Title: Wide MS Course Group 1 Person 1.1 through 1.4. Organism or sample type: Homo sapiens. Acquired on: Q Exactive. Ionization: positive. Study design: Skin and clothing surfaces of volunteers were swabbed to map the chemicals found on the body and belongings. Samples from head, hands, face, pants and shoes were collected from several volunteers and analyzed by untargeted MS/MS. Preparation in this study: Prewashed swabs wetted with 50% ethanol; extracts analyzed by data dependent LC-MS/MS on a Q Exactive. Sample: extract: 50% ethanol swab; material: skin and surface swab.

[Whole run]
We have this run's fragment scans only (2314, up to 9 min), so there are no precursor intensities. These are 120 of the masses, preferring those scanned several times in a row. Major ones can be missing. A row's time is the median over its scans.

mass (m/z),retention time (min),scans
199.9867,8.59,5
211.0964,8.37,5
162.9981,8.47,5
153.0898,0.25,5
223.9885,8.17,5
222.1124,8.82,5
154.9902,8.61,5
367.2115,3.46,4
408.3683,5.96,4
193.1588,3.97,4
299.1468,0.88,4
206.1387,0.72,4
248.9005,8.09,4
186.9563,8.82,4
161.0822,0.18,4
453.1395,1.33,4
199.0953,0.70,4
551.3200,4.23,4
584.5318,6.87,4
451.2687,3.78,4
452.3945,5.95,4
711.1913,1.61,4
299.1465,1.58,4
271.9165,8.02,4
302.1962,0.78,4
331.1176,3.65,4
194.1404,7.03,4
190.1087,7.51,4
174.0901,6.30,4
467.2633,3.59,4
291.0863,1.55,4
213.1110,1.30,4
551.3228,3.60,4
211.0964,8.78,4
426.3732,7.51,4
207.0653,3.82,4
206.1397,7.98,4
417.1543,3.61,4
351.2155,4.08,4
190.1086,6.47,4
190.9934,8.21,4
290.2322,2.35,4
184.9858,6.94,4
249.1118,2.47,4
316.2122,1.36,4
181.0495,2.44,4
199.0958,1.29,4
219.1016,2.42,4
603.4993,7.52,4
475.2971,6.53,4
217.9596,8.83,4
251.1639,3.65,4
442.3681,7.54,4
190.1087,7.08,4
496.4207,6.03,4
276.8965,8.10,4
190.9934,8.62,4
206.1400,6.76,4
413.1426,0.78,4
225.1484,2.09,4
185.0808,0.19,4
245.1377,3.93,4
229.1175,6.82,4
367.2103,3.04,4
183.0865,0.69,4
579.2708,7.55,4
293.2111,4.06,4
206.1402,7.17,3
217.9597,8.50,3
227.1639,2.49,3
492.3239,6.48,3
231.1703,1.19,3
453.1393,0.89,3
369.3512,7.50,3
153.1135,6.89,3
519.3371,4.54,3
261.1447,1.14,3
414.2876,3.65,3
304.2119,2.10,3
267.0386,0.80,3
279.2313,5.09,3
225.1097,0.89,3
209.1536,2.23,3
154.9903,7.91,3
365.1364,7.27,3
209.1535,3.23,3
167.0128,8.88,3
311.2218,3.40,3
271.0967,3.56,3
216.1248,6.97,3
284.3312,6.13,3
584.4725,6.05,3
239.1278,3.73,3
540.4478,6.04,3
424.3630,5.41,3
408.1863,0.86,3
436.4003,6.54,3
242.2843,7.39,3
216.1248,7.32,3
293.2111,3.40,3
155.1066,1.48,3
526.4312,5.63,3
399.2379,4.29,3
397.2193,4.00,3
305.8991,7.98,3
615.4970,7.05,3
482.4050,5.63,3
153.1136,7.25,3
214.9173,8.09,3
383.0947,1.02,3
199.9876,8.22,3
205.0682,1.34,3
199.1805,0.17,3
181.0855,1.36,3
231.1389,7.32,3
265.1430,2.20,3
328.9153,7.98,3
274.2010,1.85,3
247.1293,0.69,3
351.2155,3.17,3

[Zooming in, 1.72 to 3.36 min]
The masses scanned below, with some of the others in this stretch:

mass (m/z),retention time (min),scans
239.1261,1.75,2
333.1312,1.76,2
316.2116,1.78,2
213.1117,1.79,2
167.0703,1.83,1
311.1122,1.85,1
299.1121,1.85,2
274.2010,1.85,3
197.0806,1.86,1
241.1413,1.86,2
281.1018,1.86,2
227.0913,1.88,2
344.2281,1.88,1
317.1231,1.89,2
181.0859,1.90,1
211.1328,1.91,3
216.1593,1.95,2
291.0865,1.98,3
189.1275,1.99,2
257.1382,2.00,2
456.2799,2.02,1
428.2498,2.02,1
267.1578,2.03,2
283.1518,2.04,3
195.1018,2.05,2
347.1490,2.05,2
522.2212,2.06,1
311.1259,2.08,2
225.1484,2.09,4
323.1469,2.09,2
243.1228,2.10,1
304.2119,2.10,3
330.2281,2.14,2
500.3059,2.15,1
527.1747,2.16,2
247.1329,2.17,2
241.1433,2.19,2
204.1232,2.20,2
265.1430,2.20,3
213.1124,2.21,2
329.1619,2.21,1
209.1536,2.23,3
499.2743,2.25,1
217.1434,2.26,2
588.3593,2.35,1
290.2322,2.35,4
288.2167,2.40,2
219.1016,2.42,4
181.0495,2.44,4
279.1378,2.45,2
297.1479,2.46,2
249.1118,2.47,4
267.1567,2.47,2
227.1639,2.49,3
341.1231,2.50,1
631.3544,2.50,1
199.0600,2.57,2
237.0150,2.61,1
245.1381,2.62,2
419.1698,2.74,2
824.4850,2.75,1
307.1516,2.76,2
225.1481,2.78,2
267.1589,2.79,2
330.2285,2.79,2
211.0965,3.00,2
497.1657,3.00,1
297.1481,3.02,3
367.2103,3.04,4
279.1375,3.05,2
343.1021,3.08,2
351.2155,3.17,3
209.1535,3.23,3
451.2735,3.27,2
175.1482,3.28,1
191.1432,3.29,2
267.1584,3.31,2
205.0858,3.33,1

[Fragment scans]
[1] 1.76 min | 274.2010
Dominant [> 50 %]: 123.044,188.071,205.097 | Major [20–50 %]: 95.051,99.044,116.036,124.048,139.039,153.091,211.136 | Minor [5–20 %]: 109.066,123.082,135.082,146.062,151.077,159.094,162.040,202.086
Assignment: Tentative composition C14H28NO4+. A better scan would help confirm this. Much of the strong signal is not assigned to this ion.

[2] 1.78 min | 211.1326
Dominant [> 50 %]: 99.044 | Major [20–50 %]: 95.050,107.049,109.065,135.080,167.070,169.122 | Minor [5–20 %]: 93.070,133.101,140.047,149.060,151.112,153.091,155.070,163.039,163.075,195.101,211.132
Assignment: Composition C12H19O3+; not identified further.
Peaks:
- 93.070 = C7H9+
- 95.050 = C6H7O+
- 99.044 = C5H7O2+
- 107.049 = C7H7O+
- 109.065 = C7H9O+
- 133.101 = C10H13+ loss of C2H6O3
- 135.080 = C9H11O+ loss of C3H8O2
- 149.060 = C9H9O2+
- 151.112 = C10H15O+ loss of C2H4O2
- 153.091 = C9H13O2+ loss of C3H6O
- 155.070 = C8H11O3+ loss of C4H8
- 163.075 = C10H11O2+
- 167.070 = C9H11O3+ loss of C3H8
- 169.122 = C10H17O2+ loss of C2H2O
- 195.101 = C11H15O3+ loss of CH4
- 211.132 = C12H19O3+ (precursor)

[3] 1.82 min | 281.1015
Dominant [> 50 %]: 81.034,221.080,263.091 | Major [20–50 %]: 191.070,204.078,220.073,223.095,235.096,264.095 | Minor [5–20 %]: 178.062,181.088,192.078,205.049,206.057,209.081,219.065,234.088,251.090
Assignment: Composition C14H17O6+; not identified further.
Peaks:
- 81.034 = C5H5O+
- 191.070 = C11H11O3+ loss of C3H6O3
- 192.078 = C11H12O3+•
- 204.078 = C12H12O3+•
- 205.049 = C11H9O4+ loss of C3H8O2
- 206.057 = C11H10O4+•
- 209.081 = C11H13O4+ loss of C3H4O2
- 219.065 = C12H11O4+ loss of C2H6O2
- 220.073 = C12H12O4+•
- 221.080 = C12H13O4+ loss of C2H4O2
- 234.088 = C13H14O4+•
- 235.096 = C13H15O4+ loss of CH2O2
- 263.091 = C14H15O5+ loss of H2O

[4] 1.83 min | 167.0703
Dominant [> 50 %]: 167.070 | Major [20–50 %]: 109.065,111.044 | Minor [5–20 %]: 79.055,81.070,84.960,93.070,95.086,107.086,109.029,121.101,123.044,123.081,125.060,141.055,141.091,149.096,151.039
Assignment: Composition C9H11O3+; not identified further.
Peaks:
- 79.055 = C6H7+ loss of C3H4O3
- 81.070 = C6H9+ loss of C3H2O3
- 93.070 = C7H9+ loss of C2H2O3
- 95.086 = C7H11+ loss of C2O3
- 109.029 = C6H5O2+ loss of C3H6O
- 109.065 = C7H9O+ loss of C2H2O2
- 111.044 = C6H7O2+ loss of C3H4O
- 123.044 = C7H7O2+ loss of C2H4O
- 123.081 = C8H11O+ loss of CO2
- 125.060 = C7H9O2+ loss of C2H2O
- 141.055 = C7H9O3+ loss of C2H2
- 151.039 = C8H7O3+ loss of CH4
- 167.070 = C9H11O3+ (precursor)

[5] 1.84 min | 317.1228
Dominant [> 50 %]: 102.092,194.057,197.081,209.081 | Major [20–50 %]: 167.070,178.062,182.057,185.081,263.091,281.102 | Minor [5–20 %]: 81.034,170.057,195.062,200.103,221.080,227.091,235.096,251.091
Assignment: Likely formula C14H20O8 ([M+H]+, ion C14H21O8+).
Peaks:
- 81.034 = C5H5O+
- 167.070 = C9H11O3+
- 170.057 = C8H10O4+•
- 178.062 = C10H10O3+•
- 182.057 = C9H10O4+•
- 185.081 = C9H13O4+
- 194.057 = C10H10O4+•
- 197.081 = C10H13O4+
- 209.081 = C11H13O4+
- 221.080 = C12H13O4+
- 227.091 = C11H15O5+ loss of C3H6O3
- 235.096 = C13H15O4+
- 251.091 = C13H15O5+
- 263.091 = C14H15O5+ loss of 3 H2O
- 281.102 = C14H17O6+ loss of 2 H2O

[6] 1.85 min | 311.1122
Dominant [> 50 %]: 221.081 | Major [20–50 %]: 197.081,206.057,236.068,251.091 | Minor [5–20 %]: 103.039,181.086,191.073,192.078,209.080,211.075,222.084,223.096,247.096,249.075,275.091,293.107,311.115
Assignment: Composition C15H19O7+; not identified further.
Peaks:
- 103.039 = C4H7O3+
- 181.086 = C10H13O3+
- 192.078 = C11H12O3+•
- 197.081 = C10H13O4+
- 206.057 = C11H10O4+•
- 209.080 = C11H13O4+
- 211.075 = C14H11O2+
- 221.081 = C12H13O4+ loss of C3H6O3
- 223.096 = C12H15O4+ loss of C3H4O3
- 236.068 = C12H12O5+•
- 247.096 = C14H15O4+ loss of CH2O2 + H2O
- 249.075 = C13H13O5+ loss of C2H6O2
- 251.091 = C13H15O5+ loss of C2H4O2
- 275.091 = C15H15O5+ loss of 2 H2O
- 311.115 = C15H19O7+ (precursor)

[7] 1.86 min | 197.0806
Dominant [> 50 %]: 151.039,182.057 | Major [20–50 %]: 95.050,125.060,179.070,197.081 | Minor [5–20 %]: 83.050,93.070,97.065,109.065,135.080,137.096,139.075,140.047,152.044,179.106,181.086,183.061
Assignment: Composition C10H13O4+; not identified further.
Peaks:
- 83.050 = C5H7O+
- 93.070 = C7H9+
- 95.050 = C6H7O+
- 97.065 = C6H9O+
- 109.065 = C7H9O+ loss of C3H4O3
- 125.060 = C7H9O2+ loss of C3H4O2
- 135.080 = C9H11O+ loss of CH2O3
- 139.075 = C8H11O2+ loss of C2H2O2
- 151.039 = C8H7O3+ loss of C2H6O
- 179.070 = C10H11O3+ loss of H2O
- 182.057 = C9H10O4+•
- 197.081 = C10H13O4+ (precursor)

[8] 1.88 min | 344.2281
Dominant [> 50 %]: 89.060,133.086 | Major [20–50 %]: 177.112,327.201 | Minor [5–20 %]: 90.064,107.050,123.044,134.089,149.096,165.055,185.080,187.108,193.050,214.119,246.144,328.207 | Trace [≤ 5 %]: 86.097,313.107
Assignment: C14H30O8, seen as [M+NH4]+; assigned to heptaethylene glycol, OCCOCCOCCOCCOCCOCCOCCO. Class: Organooxygen compounds.
Peaks:
- 89.060 = C4H9O2+
- 107.050 = C7H7O+
- 123.044 = C7H7O2+
- 133.086 = C6H13O3+
- 149.096 = C10H13O+
- 165.055 = C9H9O3+
- 177.112 = C8H17O4+
- 185.080 = C9H13O4+
- 327.201 = C14H31O8+ loss of NH3
Candidates for C14H30O8 [M+NH4]+, with the chance of each:
- heptaethylene glycol, OCCOCCOCCOCCOCCOCCOCCO: 91%
- none of these: 9%

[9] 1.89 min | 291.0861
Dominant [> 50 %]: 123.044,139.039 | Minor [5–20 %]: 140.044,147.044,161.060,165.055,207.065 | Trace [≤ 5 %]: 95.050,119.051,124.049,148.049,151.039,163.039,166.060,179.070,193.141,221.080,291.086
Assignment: [M+H]+, C15H14O6, Oc1cc(O)c2c(c1)OC(c1ccc(O)c(O)c1)C(O)C2, epicatechin [level 2] The spectrum does not separate it from 3`,4,4`,5,7-Pentahydroxyflavan (Oc1cc(O)c2c(c1)OC(c1ccc(O)c(O)c1)CC2O). Belongs to Flavonoids.
Peaks:
- 95.050 = C6H7O+
- 123.044 = C7H7O2+
- 139.039 = C7H7O3+
- 147.044 = C9H7O2+
- 151.039 = C8H7O3+
- 161.060 = C10H9O2+
- 163.039 = C9H7O3+
- 165.055 = C9H9O3+
- 179.070 = C10H11O3+
- 207.065 = C11H11O4+ loss of C4H4O2
- 291.086 = C15H15O6+ (precursor)

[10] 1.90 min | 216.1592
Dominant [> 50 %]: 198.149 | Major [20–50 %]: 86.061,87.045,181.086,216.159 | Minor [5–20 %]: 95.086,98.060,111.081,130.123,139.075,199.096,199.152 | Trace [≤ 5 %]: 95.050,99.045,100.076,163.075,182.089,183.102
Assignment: Likely formula C11H21NO3 ([M+H]+, ion C11H22NO3+).
Peaks:
- 86.061 = C4H8NO+
- 87.045 = C4H7O2+
- 95.086 = C7H11+
- 98.060 = C5H8NO+
- 111.081 = C7H11O+
- 130.123 = C7H16NO+ loss of C4H6O2
- 139.075 = C8H11O2+
- 198.149 = C11H20NO2+ loss of H2O
- 216.159 = C11H22NO3+ (precursor)

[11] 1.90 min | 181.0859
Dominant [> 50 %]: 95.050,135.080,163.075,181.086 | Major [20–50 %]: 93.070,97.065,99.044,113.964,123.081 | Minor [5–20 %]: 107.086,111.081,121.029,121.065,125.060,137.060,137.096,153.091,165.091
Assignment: Composition C10H13O3+; not identified further.
Peaks:
- 93.070 = C7H9+ loss of C3H4O3
- 95.050 = C6H7O+ loss of C4H6O2
- 97.065 = C6H9O+ loss of C4H4O2
- 99.044 = C5H7O2+ loss of C5H6O
- 107.086 = C8H11+ loss of C2H2O3
- 111.081 = C7H11O+ loss of C3H2O2
- 121.029 = C7H5O2+ loss of C3H8O
- 121.065 = C8H9O+ loss of C2H4O2
- 123.081 = C8H11O+ loss of C2H2O2
- 125.060 = C7H9O2+ loss of C3H4O
- 135.080 = C9H11O+ loss of CH2O2
- 137.060 = C8H9O2+ loss of C2H4O
- 137.096 = C9H13O+ loss of CO2
- 153.091 = C9H13O2+ loss of CO
- 163.075 = C10H11O2+ loss of H2O
- 181.086 = C10H13O3+ (precursor)

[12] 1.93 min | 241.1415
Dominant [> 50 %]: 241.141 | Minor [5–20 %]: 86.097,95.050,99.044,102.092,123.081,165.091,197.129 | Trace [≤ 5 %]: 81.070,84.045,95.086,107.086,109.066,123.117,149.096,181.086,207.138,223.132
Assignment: Precursor loses H2O to 223.132. Low-mass fragments fit 149.096 C10H13O+, 102.092 C5H12NO+, 86.097 C5H12N+. Often a marker: 86.097 (leucine or isoleucine immonium); isomers are possible. No formula scored well. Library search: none. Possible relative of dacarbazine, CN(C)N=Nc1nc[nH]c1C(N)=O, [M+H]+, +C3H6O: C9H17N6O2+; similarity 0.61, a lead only.

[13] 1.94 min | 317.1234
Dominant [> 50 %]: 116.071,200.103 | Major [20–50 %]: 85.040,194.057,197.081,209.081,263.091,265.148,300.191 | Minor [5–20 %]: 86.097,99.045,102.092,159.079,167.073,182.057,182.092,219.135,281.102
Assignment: Precursor loses 3 H2O to 263.091. Low-mass fragments fit 116.071 C5H10NO2+, 102.092 C5H12NO+, 99.045 C5H7O2+, 86.097 C5H12N+, 85.040 C3H5N2O+. Often a marker: 86.097 (leucine or isoleucine immonium); isomers are possible. No formula scored well. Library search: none.

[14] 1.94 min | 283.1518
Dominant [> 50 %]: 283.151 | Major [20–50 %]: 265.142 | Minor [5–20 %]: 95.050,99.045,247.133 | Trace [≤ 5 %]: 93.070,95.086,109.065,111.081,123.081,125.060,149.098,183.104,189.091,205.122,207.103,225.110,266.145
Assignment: Likely formula C13H24O5 ([M+Na]+, ion C13H24NaO5+). A better scan would help confirm this.
Peaks:
- 93.070 = C7H9+
- 95.050 = C6H7O+
- 95.086 = C7H11+
- 99.045 = C5H7O2+
- 109.065 = C7H9O+
- 111.081 = C7H11O+
- 123.081 = C8H11O+
- 125.060 = C7H9O2+
- 205.122 = C13H17O2+
- 225.110 = C10H18NaO4+ loss of C3H6O
- 265.142 = C13H22NaO4+ loss of H2O
- 283.151 = C13H24NaO5+ (precursor)

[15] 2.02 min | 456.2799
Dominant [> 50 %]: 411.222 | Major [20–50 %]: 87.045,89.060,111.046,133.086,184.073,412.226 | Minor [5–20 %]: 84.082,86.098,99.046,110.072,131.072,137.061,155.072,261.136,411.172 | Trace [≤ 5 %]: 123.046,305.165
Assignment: Precursor loses C2H7N to 411.222. Low-mass fragments fit 133.086 C6H13O3+, 89.060 C4H9O2+, 87.045 C4H7O2+. Often a marker: 133.086 (polyethylene glycol unit), 89.060 (polyethylene glycol unit); isomers are possible. No formula scored well. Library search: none.

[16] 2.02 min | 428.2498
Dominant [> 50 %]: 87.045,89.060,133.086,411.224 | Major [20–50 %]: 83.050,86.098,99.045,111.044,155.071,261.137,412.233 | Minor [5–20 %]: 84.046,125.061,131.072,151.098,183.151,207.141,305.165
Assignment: Precursor loses NH3 to 411.224. Low-mass fragments fit 155.071 C8H11O3+, 151.098 C7H11N4+, 133.086 C6H13O3+, 111.044 C6H7O2+, 99.045 C5H7O2+, 89.060 C4H9O2+. Often a marker: 133.086 (polyethylene glycol unit), 89.060 (polyethylene glycol unit); isomers are possible. No formula scored well. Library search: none.

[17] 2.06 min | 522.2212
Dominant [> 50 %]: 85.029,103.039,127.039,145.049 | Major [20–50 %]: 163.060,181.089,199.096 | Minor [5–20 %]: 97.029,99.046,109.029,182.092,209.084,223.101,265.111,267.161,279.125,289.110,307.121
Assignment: Low-mass fragments fit 127.039 C6H7O3+, 109.029 C6H5O2+, 103.039 C4H7O3+, 97.029 C5H5O2+, 85.029 C4H5O2+. No formula scored well. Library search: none.

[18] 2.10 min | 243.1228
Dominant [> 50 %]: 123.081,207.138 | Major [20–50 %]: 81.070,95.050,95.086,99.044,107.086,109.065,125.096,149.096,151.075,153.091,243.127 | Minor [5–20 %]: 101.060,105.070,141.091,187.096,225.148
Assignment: Precursor loses C6H10O5 to 81.070. Low-mass fragments fit 149.096 C10H13O+, 141.091 C8H13O2+, 125.096 C8H13O+, 123.081 C8H11O+, 109.065 C7H9O+, 107.086 C8H11+, 105.070 C8H9+, 101.060 C5H9O2+, 99.044 C5H7O2+, 95.086 C7H11+, 95.050 C6H7O+, 81.070 C6H9+. No formula scored well. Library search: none.

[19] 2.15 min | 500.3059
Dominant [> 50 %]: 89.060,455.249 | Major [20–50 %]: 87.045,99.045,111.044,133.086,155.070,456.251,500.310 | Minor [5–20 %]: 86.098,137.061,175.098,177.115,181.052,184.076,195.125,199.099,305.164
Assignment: Tentative composition C22H46NO11+.
Peaks:
- 87.045 = C4H7O2+
- 89.060 = C4H9O2+
- 99.045 = C5H7O2+
- 111.044 = C6H7O2+
- 133.086 = C6H13O3+
- 155.070 = C8H11O3+
- 175.098 = C11H13NO+•
- 177.115 = C11H15NO+•
- 181.052 = C12H7NO+•
- 184.076 = C12H10NO+
- 195.125 = C11H17NO2+•
- 199.099 = C13H13NO+•
- 455.249 = C20H39O11+ loss of C2H7N
- 500.310 = C22H46NO11+ (precursor)
Candidates for C22H42O11 [M+NH4]+, with the chance of each:
- CCOCCOCCOCCOC1COC2C(OCCOCCOCCOCCO)COC12 (in silico): 12%
- none of these: 88%

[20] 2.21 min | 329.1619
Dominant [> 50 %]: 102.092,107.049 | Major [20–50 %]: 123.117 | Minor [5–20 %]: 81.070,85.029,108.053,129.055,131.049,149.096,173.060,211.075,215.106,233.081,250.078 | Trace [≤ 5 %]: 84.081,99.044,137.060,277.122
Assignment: Low-mass fragments fit 149.096 C10H13O+, 129.055 C6H9O3+, 123.117 C9H15+, 107.049 C7H7O+, 102.092 C5H12NO+, 85.029 C4H5O2+, 81.070 C6H9+. Formula candidates: C17H21N4O3+, score 0.12. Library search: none.

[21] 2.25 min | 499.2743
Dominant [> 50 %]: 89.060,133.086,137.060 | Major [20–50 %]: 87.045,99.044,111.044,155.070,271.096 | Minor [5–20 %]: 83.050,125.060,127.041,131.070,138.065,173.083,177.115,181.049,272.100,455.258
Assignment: Likely formula C22H42O12 ([M+H]+, ion C22H43O12+).
Peaks:
- 83.050 = C5H7O+
- 87.045 = C4H7O2+
- 89.060 = C4H9O2+
- 99.044 = C5H7O2+
- 111.044 = C6H7O2+
- 125.060 = C7H9O2+
- 131.070 = C6H11O3+
- 133.086 = C6H13O3+
- 137.060 = C8H9O2+
- 155.070 = C8H11O3+
- 181.049 = C9H9O4+
- 271.096 = C16H15O4+
Candidates for C22H42O12 [M+H]+, with the chance of each:
- OCCOCCOCCOCCOC1COC2C(OCCOCCOCCOCCO)COC12: 43%
- O=C(CCCCC(=O)OCCOCCOCCOCCO)OCCOCCOCCOCCO: 11%
- none of these: 46%

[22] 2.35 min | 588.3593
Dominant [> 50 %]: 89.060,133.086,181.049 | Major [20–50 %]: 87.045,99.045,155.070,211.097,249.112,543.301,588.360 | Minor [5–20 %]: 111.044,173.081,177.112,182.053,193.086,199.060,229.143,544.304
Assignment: Likely formula C26H50O13 ([M+NH4]+, ion C26H54NO13+).
Peaks:
- 87.045 = C4H7O2+
- 89.060 = C4H9O2+
- 99.045 = C5H7O2+
- 111.044 = C6H7O2+
- 133.086 = C6H13O3+
- 155.070 = C8H11O3+
- 173.081 = C8H13O4+
- 177.112 = C8H17O4+
- 181.049 = C9H9O4+
- 193.086 = C11H13O3+
- 199.060 = C9H11O5+
- 211.097 = C11H15O4+
- 229.143 = C12H21O4+
- 249.112 = C14H17O4+
- 543.301 = C24H47O13+ loss of C2H7N
- 588.360 = C26H54NO13+ (precursor)

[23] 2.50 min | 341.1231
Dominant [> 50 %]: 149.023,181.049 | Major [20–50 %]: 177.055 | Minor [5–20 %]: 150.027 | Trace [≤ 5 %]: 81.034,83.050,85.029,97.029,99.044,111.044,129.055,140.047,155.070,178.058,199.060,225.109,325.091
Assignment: Formula candidates: C16H21O8+, score 0.84. Top candidate: [M+H]+ of C16H20O8. Assuming C16H21O8+: assigned product ions: 325.091 C15H17O8+, 181.049 C9H9O4+, 177.055 C10H9O3+, 149.023 C8H5O3+, 81.034 C5H5O+. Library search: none.

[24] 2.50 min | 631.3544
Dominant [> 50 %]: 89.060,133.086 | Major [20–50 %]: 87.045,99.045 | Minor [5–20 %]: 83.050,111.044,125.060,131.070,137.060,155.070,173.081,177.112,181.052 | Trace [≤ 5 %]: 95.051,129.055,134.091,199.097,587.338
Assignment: Likely formula C28H54O15 ([M+H]+, ion C28H55O15+).
Peaks:
- 83.050 = C5H7O+
- 87.045 = C4H7O2+
- 89.060 = C4H9O2+
- 99.045 = C5H7O2+
- 111.044 = C6H7O2+
- 125.060 = C7H9O2+
- 129.055 = C6H9O3+
- 131.070 = C6H11O3+
- 133.086 = C6H13O3+
- 137.060 = C8H9O2+
- 155.070 = C8H11O3+
- 173.081 = C8H13O4+
- 177.112 = C8H17O4+
- 199.097 = C10H15O4+
Candidates for C28H54O15 [M+H]+, with the chance of each:
- OCCOCCOCCOCCOCCOCCOC1COC2C(OCCOCCOCCOCCOCCO)COC12 (in silico): 17%
- none of these: 83%

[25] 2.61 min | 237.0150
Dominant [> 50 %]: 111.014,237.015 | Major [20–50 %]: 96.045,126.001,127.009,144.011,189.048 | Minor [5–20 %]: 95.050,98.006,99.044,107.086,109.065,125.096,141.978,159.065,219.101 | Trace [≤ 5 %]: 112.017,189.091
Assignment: Tentative composition C10H9N2OS2+.
Peaks:
- 95.050 = C6H7O+
- 96.045 = C5H6NO+
- 98.006 = C4H4NS+
- 111.014 = C5H5NS+•
- 126.001 = C5H4NOS+
- 127.009 = C5H5NOS+•
- 141.978 = C5H4NS2+ loss of C5H5NO
- 189.048 = C10H9N2S+ loss of OS
- 237.015 = C10H9N2OS2+ (precursor)
Candidates for C10H8N2OS2 [M+H]+, with the chance of each:
- 1-oxido-2-(pyridin-2-yldisulfanyl)pyridin-1-ium, [O-][n+]1ccccc1SSc1ccccn1: 16%
- 2-pyridin-2-ylsulfinylsulfanylpyridine, [O-][S+](Sc1ccccn1)c1ccccn1: 7%
- none of these: 77%

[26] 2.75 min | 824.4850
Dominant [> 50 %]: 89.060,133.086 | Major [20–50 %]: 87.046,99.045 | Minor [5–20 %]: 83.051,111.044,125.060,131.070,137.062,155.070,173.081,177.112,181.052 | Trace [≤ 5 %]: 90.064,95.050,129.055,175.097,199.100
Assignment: Tentative composition C36H74NO19+.
Peaks:
- 89.060 = C4H9O2+
- 95.050 = C6H7O+
- 99.045 = C5H7O2+
- 111.044 = C6H7O2+
- 125.060 = C7H9O2+
- 131.070 = C6H11O3+
- 133.086 = C6H13O3+
- 155.070 = C8H11O3+
- 173.081 = C8H13O4+
- 175.097 = C8H15O4+
- 177.112 = C8H17O4+
Candidates for C36H70O19 [M+NH4]+, with the chance of each:
- OCCOCCOCCOCCOCCOCCOCCOCCOC1COC2C(OCCOCCOCCOCCOCCOCCOCCO)COC12 (in silico): 9%
- OCCOCCOCCOCCOCCOCCOCCOCCOCCOC1COC2C(OCCOCCOCCOCCOCCOCCO)COC12 (in silico): 3%
- none of these: 88%

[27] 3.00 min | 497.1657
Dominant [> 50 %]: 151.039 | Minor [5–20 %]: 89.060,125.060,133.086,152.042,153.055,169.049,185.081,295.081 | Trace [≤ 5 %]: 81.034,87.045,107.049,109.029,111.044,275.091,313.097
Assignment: Tentatively COc1cc(C(=O)OCC2OC(Oc3cc(OC)c(OC)c(OC)c3)C(O)C(O)C2O)ccc1O or a related isomer (C23H28O12, [M+H]+). Class: Tannins.
Peaks:
- 89.060 = C4H9O2+
- 125.060 = C7H9O2+
- 133.086 = C6H13O3+
- 151.039 = C8H7O3+
- 153.055 = C8H9O3+
- 169.049 = C8H9O4+
- 185.081 = C9H13O4+
- 295.081 = C14H15O7+

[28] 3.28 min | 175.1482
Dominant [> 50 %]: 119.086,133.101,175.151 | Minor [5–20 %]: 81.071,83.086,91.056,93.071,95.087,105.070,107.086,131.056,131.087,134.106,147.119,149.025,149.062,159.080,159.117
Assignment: Precursor loses C3H6 to 133.101, C4H8 to 119.086, C5H8 to 107.086. Formula candidates: C13H19+, score 0.62. Assuming C13H19+: fragments: 159.117 C12H15+, 133.101 C10H13+, 119.086 C9H11+, 107.086 C8H11+, 105.070 C8H9+, 83.086 C6H11+, 81.071 C6H9+. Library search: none.

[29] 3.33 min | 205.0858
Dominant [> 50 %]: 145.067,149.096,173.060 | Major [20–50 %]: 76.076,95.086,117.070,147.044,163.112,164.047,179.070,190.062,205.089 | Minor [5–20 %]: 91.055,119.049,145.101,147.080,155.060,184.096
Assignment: Composition C12H13O3+; not identified further.
Peaks:
- 91.055 = C7H7+
- 117.070 = C9H9+ loss of C3H4O3
- 119.049 = C8H7O+ loss of C4H6O2
- 147.044 = C9H7O2+ loss of C3H6O
- 147.080 = C10H11O+ loss of C2H2O2
- 149.096 = C10H13O+ loss of C2O2
- 164.047 = C9H8O3+•
- 173.060 = C11H9O2+ loss of CH4O
- 179.070 = C10H11O3+ loss of C2H2
- 190.062 = C11H10O3+•

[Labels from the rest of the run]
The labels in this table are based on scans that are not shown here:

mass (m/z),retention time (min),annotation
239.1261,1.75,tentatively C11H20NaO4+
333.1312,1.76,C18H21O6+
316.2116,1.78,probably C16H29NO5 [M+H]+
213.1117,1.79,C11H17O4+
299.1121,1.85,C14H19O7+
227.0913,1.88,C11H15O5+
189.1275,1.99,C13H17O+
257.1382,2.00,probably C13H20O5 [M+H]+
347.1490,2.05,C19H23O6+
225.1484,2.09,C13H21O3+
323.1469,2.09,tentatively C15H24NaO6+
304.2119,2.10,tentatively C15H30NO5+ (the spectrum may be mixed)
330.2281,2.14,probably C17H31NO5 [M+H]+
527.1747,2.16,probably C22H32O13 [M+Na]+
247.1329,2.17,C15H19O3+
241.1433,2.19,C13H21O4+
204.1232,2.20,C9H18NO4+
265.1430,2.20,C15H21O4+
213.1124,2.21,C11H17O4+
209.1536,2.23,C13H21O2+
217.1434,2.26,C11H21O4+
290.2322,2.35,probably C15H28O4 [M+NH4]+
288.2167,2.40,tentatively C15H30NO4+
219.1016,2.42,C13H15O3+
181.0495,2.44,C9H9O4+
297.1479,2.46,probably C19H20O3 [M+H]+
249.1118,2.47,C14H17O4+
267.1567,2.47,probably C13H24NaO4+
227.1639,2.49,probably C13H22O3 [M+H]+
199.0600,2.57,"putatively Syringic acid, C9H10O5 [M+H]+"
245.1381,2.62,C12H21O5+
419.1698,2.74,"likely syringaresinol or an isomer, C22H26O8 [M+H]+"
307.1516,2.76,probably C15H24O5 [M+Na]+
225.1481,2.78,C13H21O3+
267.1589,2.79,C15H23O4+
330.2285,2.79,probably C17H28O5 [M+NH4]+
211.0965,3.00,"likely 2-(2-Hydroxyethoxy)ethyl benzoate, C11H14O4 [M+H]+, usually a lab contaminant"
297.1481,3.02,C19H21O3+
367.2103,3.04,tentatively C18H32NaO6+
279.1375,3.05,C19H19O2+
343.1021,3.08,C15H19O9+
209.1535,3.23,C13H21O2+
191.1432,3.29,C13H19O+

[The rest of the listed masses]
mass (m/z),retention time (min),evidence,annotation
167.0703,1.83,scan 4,C9H11O3+
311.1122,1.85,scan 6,C15H19O7+
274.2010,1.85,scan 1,tentatively C14H28NO4+ (the spectrum may be mixed)
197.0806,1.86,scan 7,C10H13O4+
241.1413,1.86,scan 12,not assigned
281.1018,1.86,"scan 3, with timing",probably [M+H-2H2O]+ of the molecule that gives 317.1231 (C14H20O8)
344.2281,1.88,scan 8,"heptaethylene glycol, C14H30O8 [M+NH4]+, usually a lab contaminant"
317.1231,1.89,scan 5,probably C14H20O8 [M+H]+
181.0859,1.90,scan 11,C10H13O3+
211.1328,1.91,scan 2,C12H19O3+
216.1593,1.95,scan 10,probably C11H21NO3 [M+H]+
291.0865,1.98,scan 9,"putatively epicatechin or an isomer, C15H14O6 [M+H]+"
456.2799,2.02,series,"likely a PEG-type polymer or detergent, one of a series 44.026 Da apart in neutral mass"
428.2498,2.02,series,"likely a PEG-type polymer or detergent, one of a series 44.026 Da apart in neutral mass"
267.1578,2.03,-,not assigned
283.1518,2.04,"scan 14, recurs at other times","probably C13H24O5 [M+Na]+ (perhaps background, or a peak's tail)"
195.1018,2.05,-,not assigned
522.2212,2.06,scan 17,not assigned
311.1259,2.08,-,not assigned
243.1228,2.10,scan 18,not assigned
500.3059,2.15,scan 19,"tentatively C22H46NO11+, in a PEG-type series, so probably a contaminant"
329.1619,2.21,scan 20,not assigned
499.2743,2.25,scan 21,probably C22H42O12 [M+H]+
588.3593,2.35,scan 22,"probably C26H50O13 [M+NH4]+, in a PEG-type series, so probably a contaminant"
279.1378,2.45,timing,probably [M+H-H2O]+ of the molecule that gives 297.1479 (C19H20O3)
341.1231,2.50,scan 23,not assigned
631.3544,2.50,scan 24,probably C28H54O15 [M+H]+
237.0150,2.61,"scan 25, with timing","tentatively C10H9N2OS2+, though it may just be [M+K]+ of the molecule that gives 199.0600 (putatively Syringic acid)"
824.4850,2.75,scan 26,"tentatively C36H74NO19+, in a PEG-type series, so probably a contaminant"
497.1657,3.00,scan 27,"tentatively COc1cc(C(=O)OCC2OC(Oc3cc(OC)c(OC)c(OC)c3)C(O)C(O)C2O)ccc1O or an isomer, C23H28O12 [M+H]+"
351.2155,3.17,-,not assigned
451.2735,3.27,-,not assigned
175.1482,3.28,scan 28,not assigned
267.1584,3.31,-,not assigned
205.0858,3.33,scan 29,C12H13O3+

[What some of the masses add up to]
- At 1.89 min, 2 masses probably come from one molecule, C14H20O8: 317.1231 [M+H]+ and 281.1018 [M+H-2H2O]+.
- At 2.46 min, 2 masses probably come from one molecule, C19H20O3: 297.1479 [M+H]+ and 279.1378 [M+H-H2O]+.